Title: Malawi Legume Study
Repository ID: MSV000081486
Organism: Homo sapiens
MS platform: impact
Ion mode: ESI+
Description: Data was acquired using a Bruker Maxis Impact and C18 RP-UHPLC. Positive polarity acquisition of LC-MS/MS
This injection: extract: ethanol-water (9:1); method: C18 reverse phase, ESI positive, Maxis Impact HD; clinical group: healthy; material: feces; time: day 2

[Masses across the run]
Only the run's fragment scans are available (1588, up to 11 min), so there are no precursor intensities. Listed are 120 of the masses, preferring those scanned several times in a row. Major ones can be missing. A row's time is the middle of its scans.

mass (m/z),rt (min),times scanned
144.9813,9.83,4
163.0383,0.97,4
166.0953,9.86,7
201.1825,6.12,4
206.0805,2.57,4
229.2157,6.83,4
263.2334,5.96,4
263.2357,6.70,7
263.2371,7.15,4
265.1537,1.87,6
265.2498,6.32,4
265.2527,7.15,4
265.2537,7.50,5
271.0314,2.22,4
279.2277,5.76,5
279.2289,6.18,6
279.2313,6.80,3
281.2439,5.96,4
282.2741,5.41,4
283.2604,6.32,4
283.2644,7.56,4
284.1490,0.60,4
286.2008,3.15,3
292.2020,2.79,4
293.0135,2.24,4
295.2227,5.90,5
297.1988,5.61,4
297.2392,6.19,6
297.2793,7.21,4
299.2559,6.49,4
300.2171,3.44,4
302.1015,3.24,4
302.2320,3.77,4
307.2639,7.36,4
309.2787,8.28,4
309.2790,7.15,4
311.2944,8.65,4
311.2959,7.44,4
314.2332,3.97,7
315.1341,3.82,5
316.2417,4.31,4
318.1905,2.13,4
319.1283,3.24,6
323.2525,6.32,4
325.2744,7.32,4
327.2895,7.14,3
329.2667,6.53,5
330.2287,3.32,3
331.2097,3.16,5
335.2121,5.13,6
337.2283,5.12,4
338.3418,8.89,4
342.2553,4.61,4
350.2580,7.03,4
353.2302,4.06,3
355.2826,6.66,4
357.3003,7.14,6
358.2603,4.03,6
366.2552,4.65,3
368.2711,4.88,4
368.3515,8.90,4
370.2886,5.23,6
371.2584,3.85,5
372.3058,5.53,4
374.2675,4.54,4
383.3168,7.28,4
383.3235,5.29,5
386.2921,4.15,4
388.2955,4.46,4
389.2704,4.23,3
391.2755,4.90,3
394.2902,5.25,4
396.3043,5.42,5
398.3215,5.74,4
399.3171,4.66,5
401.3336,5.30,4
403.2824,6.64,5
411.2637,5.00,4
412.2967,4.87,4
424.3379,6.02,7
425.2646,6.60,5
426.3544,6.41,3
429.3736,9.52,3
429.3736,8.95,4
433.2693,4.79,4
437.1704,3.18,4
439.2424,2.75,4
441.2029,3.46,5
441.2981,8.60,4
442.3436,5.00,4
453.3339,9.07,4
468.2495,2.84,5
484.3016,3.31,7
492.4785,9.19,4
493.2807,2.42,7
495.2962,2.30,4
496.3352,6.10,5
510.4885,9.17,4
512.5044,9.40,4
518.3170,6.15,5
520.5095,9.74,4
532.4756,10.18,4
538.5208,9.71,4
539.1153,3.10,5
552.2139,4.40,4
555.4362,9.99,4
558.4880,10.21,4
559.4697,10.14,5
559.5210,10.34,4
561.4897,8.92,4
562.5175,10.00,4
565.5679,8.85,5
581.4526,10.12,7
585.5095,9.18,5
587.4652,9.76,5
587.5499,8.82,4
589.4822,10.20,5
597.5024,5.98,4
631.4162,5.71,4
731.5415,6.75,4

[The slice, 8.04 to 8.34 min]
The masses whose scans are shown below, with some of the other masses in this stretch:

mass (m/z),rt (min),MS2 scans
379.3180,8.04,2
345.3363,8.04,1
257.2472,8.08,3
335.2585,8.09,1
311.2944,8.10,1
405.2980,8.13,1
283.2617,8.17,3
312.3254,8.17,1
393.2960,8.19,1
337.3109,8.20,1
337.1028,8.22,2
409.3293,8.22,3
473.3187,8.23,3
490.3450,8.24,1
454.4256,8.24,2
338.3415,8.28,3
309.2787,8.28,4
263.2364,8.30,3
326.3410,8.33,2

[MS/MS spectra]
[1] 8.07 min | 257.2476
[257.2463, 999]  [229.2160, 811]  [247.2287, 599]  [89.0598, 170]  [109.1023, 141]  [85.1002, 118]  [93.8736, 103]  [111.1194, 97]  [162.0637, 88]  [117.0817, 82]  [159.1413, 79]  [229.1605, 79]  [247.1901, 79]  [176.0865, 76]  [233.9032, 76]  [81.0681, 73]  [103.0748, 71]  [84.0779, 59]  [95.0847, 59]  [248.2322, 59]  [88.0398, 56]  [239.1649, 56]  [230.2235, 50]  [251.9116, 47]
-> The ion is C16H33O2+. This scan alone may not settle the call.

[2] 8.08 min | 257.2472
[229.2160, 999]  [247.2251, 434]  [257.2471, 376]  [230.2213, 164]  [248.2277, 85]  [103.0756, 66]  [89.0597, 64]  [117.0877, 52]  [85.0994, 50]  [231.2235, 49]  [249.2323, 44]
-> [M+H]+ of C16H32O2; a weak lead is Ethyl myristate, CCCCCCCCCCCCCC(=O)OCC or something close to it. (p = 0.67). Likely class: Fatty Acyls.
Annotated peaks: m/z 103.0756 C5H11O2+ loss of C11H22; m/z 229.2160 C14H29O2+ loss of C2H4; m/z 257.2471 C16H33O2+ (precursor)

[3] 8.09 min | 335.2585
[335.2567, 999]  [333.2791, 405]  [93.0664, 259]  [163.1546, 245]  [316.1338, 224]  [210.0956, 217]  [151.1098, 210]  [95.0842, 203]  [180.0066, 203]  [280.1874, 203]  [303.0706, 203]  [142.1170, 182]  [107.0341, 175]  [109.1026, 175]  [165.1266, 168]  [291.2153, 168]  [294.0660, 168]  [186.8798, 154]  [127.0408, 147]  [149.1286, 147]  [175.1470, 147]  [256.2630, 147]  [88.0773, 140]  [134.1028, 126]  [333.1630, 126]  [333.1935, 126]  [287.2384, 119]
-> The ion is C21H35O3+. This scan alone may not settle the call. Much of the strong signal is not assigned to this ion.

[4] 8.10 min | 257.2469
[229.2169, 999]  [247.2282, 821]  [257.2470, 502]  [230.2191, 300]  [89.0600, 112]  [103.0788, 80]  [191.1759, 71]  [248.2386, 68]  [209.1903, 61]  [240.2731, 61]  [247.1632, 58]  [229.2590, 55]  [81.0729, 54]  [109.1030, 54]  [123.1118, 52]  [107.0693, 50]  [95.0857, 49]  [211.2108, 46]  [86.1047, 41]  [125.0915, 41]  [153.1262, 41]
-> The ion is C16H33O2+. This scan alone may not settle the call.

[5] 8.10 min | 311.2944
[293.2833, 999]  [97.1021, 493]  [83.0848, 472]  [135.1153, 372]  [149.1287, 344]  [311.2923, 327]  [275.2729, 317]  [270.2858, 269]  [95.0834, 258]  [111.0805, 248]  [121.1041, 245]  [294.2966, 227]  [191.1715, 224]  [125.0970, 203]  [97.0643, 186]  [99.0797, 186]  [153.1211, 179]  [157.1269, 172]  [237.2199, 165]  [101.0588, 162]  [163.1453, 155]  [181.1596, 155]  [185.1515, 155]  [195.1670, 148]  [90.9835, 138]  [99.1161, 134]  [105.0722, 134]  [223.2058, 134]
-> The ion is C20H39O2+.

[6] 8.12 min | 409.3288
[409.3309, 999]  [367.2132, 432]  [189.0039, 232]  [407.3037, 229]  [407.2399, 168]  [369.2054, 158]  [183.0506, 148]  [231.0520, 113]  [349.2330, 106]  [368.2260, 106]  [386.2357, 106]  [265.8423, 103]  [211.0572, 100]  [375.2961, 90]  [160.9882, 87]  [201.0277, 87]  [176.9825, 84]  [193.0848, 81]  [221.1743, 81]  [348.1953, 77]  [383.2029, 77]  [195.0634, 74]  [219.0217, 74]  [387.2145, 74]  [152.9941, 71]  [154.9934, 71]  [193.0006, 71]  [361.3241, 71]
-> Neutral losses: CH4S to 361.3241. No formula scored well. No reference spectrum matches.

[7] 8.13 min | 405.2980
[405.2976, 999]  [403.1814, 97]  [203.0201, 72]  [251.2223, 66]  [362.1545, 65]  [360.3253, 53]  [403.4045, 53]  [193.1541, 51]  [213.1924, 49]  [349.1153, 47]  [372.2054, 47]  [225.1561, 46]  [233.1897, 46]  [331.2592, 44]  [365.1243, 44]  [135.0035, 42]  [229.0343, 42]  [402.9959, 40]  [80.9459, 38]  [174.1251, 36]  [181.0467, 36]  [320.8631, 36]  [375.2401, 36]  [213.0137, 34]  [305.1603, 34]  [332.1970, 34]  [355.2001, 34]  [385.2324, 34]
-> Best ion formula, uncertain: C25H41O4+. This scan alone may not settle the call.

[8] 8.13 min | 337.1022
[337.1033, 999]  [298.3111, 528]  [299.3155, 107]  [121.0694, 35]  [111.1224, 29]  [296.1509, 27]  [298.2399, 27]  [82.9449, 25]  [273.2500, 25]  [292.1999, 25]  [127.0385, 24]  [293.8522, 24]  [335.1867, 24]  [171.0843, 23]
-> Best ion formula, uncertain: C18H18NaO5+. This scan alone may not settle the call.

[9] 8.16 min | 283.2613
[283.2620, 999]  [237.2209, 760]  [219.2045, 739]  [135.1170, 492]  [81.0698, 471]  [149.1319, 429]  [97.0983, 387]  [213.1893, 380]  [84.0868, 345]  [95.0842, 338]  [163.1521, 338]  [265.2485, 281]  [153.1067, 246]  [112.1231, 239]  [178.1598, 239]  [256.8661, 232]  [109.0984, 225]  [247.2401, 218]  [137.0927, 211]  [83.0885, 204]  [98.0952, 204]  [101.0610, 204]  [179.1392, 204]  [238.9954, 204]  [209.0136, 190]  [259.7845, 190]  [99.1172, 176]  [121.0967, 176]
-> A weak lead: FA 16:1 ethyl ester, C18H34O2, [M+H]+. Much of the strong signal is not assigned to this ion.

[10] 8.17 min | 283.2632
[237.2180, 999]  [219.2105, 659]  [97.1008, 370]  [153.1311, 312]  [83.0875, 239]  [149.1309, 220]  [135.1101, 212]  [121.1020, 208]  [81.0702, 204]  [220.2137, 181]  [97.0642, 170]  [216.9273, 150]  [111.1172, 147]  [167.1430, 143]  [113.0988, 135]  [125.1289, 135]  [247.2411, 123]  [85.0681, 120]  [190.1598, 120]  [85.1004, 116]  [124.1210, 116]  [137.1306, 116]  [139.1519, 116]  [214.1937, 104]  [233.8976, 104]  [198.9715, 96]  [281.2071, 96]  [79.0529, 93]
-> Neutral losses: 2 H2O to 247.2411. Low-mass fragments fit 167.1430 C11H19O+, 111.1172 C8H15+, 97.1008 C7H13+, 85.1004 C6H13+, 81.0702 C6H9+. No formula scored well. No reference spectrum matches.

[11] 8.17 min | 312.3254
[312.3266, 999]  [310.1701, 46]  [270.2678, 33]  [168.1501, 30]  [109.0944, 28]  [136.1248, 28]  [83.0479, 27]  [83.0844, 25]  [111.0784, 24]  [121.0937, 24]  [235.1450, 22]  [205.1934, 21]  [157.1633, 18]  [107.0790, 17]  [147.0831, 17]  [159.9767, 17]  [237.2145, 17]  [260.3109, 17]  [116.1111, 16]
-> Best ion formula, uncertain: C20H42NO+. This scan alone may not settle the call.

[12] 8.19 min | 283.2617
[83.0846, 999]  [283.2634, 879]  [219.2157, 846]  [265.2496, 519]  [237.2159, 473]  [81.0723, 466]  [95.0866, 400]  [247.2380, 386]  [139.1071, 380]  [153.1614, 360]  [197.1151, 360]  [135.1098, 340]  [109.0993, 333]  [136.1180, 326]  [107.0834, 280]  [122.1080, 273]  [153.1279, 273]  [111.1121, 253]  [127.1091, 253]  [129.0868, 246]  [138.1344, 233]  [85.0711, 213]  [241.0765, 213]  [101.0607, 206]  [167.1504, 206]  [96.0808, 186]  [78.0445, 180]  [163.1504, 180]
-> Best ion formula, uncertain: C18H35O2+. Much of the strong signal is not assigned to this ion.

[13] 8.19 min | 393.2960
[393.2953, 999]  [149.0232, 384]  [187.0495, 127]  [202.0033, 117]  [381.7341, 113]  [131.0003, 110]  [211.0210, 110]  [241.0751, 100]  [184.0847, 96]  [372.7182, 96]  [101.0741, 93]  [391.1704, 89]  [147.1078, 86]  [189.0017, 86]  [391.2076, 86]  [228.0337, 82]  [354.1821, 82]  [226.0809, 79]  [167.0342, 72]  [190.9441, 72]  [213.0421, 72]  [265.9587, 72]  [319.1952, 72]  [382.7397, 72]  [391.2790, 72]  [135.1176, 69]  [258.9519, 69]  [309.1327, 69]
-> Best ion formula, uncertain: C22H42NaO4+. This scan alone may not settle the call.

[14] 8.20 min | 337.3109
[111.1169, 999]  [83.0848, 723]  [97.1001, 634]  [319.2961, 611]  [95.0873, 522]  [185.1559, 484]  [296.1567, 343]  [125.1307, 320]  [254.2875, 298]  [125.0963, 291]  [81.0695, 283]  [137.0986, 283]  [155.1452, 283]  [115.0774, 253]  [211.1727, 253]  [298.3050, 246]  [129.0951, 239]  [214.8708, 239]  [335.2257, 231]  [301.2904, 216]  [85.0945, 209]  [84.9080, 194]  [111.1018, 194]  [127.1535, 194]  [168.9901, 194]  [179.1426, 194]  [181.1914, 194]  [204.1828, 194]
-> Best ion formula, uncertain: C22H41O2+.

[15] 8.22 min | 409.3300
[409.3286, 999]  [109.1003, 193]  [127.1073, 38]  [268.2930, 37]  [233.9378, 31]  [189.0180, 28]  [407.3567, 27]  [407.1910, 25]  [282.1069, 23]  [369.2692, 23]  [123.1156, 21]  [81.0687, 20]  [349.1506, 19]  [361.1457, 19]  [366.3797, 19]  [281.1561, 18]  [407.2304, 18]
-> Best ion formula, uncertain: C25H45O4+. (p = 0.54).
Annotated peaks: m/z 81.0687 C6H9+; m/z 109.1003 C8H13+; m/z 123.1156 C9H15+; m/z 409.3286 C25H45O4+ (precursor)

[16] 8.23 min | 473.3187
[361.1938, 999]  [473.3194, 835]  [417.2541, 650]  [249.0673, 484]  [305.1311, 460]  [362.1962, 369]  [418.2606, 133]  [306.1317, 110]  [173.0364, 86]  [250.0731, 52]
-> Likely formula C29H45O3P ([M+H]+, ion C29H46O3P+). (p = 0.93). Likely class: Benzene and substituted derivatives.
Annotated peaks: m/z 173.0364 C7H10O3P+; m/z 249.0673 C13H14O3P+; m/z 305.1311 C17H22O3P+ loss of C12H24; m/z 361.1938 C21H30O3P+ loss of C8H16; m/z 417.2541 C25H38O3P+ loss of C4H8; m/z 418.2606 C25H39O3P+•; m/z 473.3194 C29H46O3P+ (precursor)
Chance of each structure for C29H45O3P [M+H]+: CC(C)(C)c1ccc(OP(C)(=O)Oc2ccc(C(C)(C)C)cc2C(C)(C)C)c(C(C)(C)C)c1 0.25; bis(2,4-ditert-butylphenyl) methyl phosphite, COP(Oc1ccc(C(C)(C)C)cc1C(C)(C)C)Oc1ccc(C(C)(C)C)cc1C(C)(C)C 0.14; Cc1cc(C(C)(C)C)c(OP(O)Oc2ccc(C(C)(C)C)cc2C(C)(C)C)c(C(C)(C)C)c1 0.11; other 0.50

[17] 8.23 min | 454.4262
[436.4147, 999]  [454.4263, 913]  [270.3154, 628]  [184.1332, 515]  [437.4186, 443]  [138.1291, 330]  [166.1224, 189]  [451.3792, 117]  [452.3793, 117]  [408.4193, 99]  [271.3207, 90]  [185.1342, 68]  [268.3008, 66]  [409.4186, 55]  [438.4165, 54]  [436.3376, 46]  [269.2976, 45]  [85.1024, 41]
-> [M+H]+ of C28H55NO3; a weak lead is 10-(octadecylamino)-10-oxodecanoic acid, CCCCCCCCCCCCCCCCCCNC(=O)CCCCCCCCC(=O)O or something close to it. (p = 0.66).
Annotated peaks: m/z 166.1224 C10H16NO+; m/z 184.1332 C10H18NO2+; m/z 270.3154 C18H40N+ loss of C10H16O3; m/z 408.4193 C27H54NO+ loss of CH2O2; m/z 436.4147 C28H54NO2+ loss of H2O; m/z 454.4263 C28H56NO3+ (precursor)

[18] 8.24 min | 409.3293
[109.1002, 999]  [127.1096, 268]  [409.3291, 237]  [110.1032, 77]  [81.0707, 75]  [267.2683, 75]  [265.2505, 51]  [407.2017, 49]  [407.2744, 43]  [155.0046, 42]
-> Low-mass fragments fit 109.1002 C8H13+. Ranked ion formulas (unconfirmed): C25H45O4+, score 0.26. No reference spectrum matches.

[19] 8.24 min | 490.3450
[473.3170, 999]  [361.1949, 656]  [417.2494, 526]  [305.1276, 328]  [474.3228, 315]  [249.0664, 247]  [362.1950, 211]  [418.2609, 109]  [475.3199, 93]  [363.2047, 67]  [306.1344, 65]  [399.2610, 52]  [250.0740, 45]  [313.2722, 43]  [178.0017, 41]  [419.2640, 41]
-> Elutes with scan 16, and together they fit one molecule, C29H45O3P, as [M+H]+ there and [M+NH4]+ here. So this ion is probably C29H49NO3P+.

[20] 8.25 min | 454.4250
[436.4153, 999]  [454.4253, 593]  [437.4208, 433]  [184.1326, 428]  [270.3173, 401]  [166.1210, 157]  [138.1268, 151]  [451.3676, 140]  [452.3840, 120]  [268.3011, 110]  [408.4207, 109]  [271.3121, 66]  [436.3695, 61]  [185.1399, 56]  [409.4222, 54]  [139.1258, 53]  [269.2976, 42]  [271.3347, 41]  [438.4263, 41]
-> [M+H]+ of C28H55NO3; a weak lead is 10-(octadecylamino)-10-oxodecanoic acid, CCCCCCCCCCCCCCCCCCNC(=O)CCCCCCCCC(=O)O or something close to it. (p = 0.65). Likely class: Fatty Acyls.
Annotated peaks: m/z 138.1268 C9H16N+; m/z 166.1210 C10H16NO+; m/z 184.1326 C10H18NO2+; m/z 408.4207 C27H54NO+ loss of CH2O2; m/z 436.4153 C28H54NO2+ loss of H2O; m/z 454.4253 C28H56NO3+ (precursor)

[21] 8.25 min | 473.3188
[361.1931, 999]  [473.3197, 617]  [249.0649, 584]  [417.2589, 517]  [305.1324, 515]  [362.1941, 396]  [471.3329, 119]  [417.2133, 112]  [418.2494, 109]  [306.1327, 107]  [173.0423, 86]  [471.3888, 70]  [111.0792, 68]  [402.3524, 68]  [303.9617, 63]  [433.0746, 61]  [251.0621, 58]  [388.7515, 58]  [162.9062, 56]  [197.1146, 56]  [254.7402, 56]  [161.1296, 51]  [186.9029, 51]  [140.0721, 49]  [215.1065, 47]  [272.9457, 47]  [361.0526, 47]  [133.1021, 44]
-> Best ion formula, uncertain: C29H46O3P+. This scan alone may not settle the call.

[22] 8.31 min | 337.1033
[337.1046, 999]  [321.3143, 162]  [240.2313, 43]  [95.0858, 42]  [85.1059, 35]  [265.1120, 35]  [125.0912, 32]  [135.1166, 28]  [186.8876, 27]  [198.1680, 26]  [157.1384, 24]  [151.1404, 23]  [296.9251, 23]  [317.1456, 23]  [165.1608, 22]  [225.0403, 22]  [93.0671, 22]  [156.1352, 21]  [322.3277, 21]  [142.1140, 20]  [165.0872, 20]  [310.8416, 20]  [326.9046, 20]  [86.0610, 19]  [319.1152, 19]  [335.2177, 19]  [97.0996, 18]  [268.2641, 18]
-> Low-mass fragments fit 135.1166 C10H15+, 95.0858 C7H11+. No formula scored well. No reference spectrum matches.

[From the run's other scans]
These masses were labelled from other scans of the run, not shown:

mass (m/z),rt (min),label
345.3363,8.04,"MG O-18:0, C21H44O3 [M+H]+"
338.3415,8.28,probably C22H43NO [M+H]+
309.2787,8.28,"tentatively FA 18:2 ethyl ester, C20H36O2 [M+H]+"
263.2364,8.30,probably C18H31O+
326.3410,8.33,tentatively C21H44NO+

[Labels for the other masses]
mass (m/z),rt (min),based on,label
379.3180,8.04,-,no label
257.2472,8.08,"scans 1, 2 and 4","tentatively Ethyl myristate or an isomer, C16H32O2 [M+H]+"
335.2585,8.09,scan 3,probably C21H35O3+ (the spectrum may be mixed)
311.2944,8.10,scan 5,probably C20H39O2+
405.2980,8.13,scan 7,tentatively C25H41O4+
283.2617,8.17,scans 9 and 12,"tentatively FA 16:1 ethyl ester, C18H34O2 [M+H]+ (the spectrum may be mixed)"
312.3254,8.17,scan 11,tentatively C20H42NO+
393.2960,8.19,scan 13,tentatively C22H42NaO4+
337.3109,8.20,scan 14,tentatively C22H41O2+
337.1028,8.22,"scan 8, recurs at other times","tentatively C18H18NaO5+ (perhaps background, or a peak's tail)"
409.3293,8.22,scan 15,tentatively C25H45O4+
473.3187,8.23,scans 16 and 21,probably C29H45O3P [M+H]+
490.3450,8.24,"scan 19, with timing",probably [M+NH4]+ of the molecule that gives 473.3187 (C29H45O3P)
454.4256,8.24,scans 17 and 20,"tentatively 10-(octadecylamino)-10-oxodecanoic acid or an isomer, C28H55NO3 [M+H]+, usually a lab contaminant"

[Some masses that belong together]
- At 8.23 min, 2 masses probably come from one molecule, C29H45O3P: 473.3187 [M+H]+ and 490.3450 [M+NH4]+.